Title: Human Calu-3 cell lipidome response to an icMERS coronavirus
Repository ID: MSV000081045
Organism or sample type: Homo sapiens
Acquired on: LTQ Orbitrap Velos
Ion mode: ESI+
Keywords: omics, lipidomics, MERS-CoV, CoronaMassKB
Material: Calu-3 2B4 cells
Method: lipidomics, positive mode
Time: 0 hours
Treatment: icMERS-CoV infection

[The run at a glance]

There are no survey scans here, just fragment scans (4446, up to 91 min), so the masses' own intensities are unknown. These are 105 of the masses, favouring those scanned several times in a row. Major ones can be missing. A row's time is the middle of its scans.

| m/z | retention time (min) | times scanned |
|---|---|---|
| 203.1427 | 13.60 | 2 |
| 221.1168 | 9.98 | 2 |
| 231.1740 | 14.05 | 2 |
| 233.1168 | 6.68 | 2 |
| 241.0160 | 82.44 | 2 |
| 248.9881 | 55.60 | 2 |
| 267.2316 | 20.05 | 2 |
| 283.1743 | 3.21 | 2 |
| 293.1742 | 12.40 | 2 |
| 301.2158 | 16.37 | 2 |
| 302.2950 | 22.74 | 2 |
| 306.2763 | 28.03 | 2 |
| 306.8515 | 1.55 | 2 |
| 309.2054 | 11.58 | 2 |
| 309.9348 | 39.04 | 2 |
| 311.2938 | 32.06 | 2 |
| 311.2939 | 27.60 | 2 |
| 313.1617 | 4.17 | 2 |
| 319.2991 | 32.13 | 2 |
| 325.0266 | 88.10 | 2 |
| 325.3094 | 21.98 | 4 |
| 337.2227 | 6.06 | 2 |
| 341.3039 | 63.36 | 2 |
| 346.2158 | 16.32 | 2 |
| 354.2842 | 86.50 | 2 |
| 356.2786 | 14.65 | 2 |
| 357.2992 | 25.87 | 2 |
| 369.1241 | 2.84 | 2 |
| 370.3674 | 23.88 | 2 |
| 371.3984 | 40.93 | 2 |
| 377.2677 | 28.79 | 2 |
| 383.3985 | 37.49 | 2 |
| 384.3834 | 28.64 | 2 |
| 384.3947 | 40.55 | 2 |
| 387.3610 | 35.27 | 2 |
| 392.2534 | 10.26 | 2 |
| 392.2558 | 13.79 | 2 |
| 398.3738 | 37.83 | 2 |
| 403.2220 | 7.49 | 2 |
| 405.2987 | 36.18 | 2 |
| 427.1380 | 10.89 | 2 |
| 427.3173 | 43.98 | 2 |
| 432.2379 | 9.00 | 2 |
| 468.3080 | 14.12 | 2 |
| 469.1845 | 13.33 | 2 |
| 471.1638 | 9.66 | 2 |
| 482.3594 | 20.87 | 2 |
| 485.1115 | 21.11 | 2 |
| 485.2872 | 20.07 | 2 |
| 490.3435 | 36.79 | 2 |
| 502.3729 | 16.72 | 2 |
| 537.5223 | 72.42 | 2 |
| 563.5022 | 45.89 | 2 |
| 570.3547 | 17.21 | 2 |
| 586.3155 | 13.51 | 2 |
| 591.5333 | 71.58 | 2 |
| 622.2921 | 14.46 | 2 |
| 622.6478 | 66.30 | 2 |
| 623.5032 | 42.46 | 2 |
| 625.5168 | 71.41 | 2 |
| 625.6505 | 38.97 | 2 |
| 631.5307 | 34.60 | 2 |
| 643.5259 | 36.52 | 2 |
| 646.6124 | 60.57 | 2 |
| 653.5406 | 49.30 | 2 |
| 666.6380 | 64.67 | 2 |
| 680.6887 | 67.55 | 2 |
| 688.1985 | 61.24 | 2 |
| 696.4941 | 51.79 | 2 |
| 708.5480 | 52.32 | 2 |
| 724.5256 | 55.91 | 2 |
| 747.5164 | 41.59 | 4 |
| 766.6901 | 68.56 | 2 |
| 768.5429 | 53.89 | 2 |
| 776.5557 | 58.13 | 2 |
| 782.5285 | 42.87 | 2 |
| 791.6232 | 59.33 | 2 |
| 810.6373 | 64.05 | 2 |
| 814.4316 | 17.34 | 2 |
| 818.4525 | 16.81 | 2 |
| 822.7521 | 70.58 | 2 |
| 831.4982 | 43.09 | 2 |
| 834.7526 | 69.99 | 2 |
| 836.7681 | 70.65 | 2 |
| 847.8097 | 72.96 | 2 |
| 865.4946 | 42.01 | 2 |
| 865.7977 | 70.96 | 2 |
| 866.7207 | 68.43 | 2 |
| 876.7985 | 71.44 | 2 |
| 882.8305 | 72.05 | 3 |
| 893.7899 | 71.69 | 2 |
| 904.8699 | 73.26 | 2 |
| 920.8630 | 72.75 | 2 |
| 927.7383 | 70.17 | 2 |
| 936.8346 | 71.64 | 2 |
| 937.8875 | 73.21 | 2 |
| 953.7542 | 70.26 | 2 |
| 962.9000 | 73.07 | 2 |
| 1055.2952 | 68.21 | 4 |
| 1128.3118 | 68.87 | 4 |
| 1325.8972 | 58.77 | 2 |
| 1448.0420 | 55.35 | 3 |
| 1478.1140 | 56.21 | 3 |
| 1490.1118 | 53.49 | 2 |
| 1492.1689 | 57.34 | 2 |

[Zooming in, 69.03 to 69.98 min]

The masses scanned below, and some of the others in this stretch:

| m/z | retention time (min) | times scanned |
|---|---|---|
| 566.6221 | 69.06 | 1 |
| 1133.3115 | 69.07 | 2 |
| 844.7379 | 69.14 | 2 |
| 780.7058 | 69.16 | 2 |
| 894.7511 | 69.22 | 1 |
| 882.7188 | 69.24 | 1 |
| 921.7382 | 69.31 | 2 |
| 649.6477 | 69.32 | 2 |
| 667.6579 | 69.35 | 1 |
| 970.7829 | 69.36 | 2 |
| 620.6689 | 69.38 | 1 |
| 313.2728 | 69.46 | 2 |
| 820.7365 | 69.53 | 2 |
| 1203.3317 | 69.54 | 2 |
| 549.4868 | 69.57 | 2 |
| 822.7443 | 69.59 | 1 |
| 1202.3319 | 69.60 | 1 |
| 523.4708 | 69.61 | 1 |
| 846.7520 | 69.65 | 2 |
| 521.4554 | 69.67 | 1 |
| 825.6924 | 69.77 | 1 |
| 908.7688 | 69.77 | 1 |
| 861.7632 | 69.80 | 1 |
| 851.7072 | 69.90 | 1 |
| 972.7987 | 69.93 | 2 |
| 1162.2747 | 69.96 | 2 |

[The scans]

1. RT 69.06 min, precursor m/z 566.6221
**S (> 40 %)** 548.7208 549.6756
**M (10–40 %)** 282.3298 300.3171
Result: Ion formula C38H80NO+; adduct and structure open. A better scan would help confirm this.

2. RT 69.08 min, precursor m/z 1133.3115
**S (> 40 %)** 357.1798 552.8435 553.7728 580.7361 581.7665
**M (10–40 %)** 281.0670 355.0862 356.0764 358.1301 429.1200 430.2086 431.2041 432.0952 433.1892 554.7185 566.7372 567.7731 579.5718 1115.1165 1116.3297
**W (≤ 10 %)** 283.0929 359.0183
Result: Likely siloxane background ion. A better scan would help confirm this.

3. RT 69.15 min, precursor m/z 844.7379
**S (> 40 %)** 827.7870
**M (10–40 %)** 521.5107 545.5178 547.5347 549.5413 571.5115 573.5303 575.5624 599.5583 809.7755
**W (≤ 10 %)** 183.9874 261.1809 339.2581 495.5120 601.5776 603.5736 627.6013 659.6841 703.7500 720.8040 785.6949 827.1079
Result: Ion formula probably C53H98NO6+. A better scan would help confirm this.

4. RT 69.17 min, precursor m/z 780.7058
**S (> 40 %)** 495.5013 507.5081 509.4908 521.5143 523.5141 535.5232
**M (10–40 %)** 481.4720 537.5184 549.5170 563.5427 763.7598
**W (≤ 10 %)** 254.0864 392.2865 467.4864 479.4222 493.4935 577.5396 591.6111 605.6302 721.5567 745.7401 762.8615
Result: Ion formula probably C48H94NO6+. A better scan would help confirm this.

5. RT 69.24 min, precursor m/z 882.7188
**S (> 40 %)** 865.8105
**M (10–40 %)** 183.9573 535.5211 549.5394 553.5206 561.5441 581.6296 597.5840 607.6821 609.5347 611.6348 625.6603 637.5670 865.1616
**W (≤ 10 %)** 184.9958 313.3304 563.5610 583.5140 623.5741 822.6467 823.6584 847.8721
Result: Ion formula probably C50H100NNaO7P+. What was isolated is the M+2 isotope of that ion.

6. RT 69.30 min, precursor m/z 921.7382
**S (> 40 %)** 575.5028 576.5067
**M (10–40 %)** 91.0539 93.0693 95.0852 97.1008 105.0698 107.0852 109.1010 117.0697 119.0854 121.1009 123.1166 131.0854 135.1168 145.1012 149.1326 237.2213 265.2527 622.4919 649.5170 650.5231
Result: By mass alone: 149.1326 C11H17+, 145.1012 C11H13+, 135.1168 C10H15+, 131.0854 C10H11+, 123.1166 C9H15+, 121.1009 C9H13+, 119.0854 C9H11+, 117.0697 C9H9+, 109.1010 C8H13+, 107.0852 C8H11+, 105.0698 C8H9+, 97.1008 C7H13+, 95.0852 C7H11+, 93.0693 C7H9+, 91.0539 C7H7+.

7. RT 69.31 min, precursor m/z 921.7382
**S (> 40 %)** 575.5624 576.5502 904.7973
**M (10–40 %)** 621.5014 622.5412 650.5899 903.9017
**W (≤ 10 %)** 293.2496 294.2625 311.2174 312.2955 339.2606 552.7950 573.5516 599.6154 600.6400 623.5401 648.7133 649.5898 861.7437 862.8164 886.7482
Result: Ion formula probably C54H102N2O7P+. This ion alone may not settle the call.
Peaks: m/z 621.5014 C38H70O4P+; m/z 576.5502 C41H70N+

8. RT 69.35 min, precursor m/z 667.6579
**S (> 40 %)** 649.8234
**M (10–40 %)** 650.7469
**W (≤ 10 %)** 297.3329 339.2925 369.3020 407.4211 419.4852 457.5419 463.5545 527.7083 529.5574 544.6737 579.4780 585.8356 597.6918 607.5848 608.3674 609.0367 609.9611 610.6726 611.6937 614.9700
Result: Likely inorganic or metal-containing ion.

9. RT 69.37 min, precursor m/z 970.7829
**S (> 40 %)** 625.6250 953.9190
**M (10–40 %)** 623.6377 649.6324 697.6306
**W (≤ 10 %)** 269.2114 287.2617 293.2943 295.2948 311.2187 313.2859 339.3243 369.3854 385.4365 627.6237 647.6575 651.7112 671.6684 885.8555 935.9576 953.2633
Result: Ion formula probably C63H104NO6+.
Peaks: m/z 697.6306 C43H85O6+; m/z 671.6684 C46H87O2+; m/z 625.6250 C44H81O+; m/z 623.6377 C44H81N+•; m/z 339.3243 C22H43O2+

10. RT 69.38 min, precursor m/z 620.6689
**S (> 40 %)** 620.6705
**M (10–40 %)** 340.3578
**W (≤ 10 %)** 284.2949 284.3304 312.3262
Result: Ion formula probably C42H86NO+.
Peaks: m/z 620.6705 precursor; m/z 340.3578 C22H46NO+; m/z 312.3262 C20H42NO+; m/z 284.2949 C18H38NO+

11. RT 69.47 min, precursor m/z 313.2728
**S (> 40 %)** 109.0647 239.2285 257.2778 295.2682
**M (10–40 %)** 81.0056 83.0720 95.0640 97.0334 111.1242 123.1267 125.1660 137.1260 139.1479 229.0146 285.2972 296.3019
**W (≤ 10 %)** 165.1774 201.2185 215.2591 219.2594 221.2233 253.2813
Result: Ion formula C19H37O3+; adduct and structure open. A better scan would help confirm this.

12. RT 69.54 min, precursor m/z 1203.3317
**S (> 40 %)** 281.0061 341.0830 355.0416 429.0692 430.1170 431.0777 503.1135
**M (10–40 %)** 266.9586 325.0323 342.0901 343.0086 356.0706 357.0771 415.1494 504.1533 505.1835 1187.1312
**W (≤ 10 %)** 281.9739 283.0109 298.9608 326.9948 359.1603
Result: Likely siloxane background ion. A better scan would help confirm this.

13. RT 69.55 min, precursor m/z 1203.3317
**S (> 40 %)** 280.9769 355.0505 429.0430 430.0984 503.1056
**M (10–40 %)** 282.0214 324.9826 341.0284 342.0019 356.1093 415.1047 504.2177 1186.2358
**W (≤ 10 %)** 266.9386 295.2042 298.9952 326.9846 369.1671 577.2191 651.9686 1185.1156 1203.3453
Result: Likely siloxane background ion. A better scan would help confirm this.

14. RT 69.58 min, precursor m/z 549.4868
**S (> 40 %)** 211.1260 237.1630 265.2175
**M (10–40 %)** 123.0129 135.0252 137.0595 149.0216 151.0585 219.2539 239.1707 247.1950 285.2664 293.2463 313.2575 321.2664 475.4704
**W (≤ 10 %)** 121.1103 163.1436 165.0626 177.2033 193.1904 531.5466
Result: Ion formula C35H65O4+; adduct and structure open. A better scan would help confirm this.

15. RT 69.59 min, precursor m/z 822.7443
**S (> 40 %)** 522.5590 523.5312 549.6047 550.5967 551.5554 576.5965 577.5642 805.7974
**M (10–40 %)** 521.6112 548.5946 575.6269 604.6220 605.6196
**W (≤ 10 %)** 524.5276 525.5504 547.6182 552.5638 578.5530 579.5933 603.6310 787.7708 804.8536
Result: Ion formula probably C51H98NO6+. What was isolated is the M+2 isotope of that ion.

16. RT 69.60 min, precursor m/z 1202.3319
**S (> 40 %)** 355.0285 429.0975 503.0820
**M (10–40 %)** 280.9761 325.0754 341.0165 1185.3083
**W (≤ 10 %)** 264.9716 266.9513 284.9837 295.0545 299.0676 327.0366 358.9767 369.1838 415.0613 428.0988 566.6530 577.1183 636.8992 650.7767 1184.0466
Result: Likely siloxane background ion. A better scan would help confirm this.

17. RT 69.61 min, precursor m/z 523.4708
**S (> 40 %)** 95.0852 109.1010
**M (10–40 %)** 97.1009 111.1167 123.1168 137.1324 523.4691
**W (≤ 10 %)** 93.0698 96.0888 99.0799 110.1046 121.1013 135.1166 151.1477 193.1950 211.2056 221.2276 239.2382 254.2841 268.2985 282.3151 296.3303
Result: Ion formula probably C33H63O4+.
Peaks: m/z 523.4691 precursor; m/z 211.2056 C14H27O+; m/z 137.1324 C10H17+; m/z 135.1166 C10H15+; m/z 123.1168 C9H15+; m/z 121.1013 C9H13+; m/z 111.1167 C8H15+; m/z 109.1010 C8H13+; m/z 97.1009 C7H13+; m/z 95.0852 C7H11+

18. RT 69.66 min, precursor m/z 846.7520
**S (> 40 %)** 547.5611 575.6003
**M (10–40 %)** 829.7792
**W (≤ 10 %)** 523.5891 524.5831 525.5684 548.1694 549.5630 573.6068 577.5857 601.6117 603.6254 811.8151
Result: Ion formula probably C53H100NO6+. A better scan would help confirm this.

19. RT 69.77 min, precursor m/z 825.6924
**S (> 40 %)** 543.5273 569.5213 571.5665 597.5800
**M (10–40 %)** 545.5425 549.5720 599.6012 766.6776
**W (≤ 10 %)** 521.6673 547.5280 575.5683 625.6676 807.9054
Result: C51H94NaO6+; most likely C51H94O6 as [M+Na]+. No structure assigned. Class: Glycerolipids. A better scan would help confirm this.
Peaks: m/z 766.6776 C49H91NaO4+•; m/z 597.5800 C38H77O4+; m/z 571.5665 C36H75O4+

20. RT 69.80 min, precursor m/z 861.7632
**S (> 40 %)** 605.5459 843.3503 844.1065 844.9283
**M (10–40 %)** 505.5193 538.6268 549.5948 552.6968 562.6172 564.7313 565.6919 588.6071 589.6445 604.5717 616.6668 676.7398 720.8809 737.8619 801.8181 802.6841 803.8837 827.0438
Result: Ion formula probably C53H101N2O6+. This ion alone may not settle the call.

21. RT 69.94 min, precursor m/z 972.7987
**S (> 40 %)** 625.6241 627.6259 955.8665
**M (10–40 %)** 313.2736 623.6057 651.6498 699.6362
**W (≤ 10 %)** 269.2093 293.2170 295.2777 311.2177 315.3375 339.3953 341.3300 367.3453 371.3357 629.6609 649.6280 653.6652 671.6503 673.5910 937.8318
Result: Ion formula probably C63H106NO6+. Class: Glycerolipids.
Peaks: m/z 673.5910 C47H77O2+; m/z 649.6280 C46H81O+; m/z 629.6609 C44H85O+; m/z 627.6259 C40H83O4+; m/z 313.2736 C19H37O3+

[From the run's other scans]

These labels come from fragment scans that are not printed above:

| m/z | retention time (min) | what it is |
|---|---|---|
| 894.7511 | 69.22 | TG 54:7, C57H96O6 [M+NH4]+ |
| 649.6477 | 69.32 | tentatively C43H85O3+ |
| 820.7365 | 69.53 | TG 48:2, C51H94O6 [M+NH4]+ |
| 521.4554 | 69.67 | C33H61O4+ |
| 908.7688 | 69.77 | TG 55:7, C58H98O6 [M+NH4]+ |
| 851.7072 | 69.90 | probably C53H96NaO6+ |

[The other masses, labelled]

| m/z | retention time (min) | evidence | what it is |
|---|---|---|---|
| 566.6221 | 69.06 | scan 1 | probably C38H80NO+ |
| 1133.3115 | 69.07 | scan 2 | probably a siloxane background ion |
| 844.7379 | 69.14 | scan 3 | tentatively C53H98NO6+ |
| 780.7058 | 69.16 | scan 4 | tentatively C48H94NO6+ |
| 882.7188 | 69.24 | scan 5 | perhaps an isotope peak of C50H100NNaO7P+ |
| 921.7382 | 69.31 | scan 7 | tentatively C54H102N2O7P+ |
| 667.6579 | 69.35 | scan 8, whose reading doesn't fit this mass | unknown |
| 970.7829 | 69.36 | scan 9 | tentatively C63H104NO6+ |
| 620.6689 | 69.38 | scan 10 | tentatively C42H86NO+ |
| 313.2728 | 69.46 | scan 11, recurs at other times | probably C19H37O3+ (perhaps background, or a peak's tail) |
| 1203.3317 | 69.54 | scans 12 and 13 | probably a siloxane background ion |
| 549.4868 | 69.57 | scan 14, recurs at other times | probably C35H65O4+ (perhaps background, or a peak's tail) |
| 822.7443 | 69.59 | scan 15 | perhaps an isotope peak of C51H98NO6+ |
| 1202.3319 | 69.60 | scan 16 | probably a siloxane background ion |
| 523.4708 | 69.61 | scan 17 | tentatively C33H63O4+ |
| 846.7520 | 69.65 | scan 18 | tentatively C53H100NO6+ |
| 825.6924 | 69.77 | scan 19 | probably C51H94O6 [M+Na]+ |
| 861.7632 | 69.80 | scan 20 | tentatively C53H101N2O6+ |
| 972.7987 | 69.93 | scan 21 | tentatively C63H106NO6+ |
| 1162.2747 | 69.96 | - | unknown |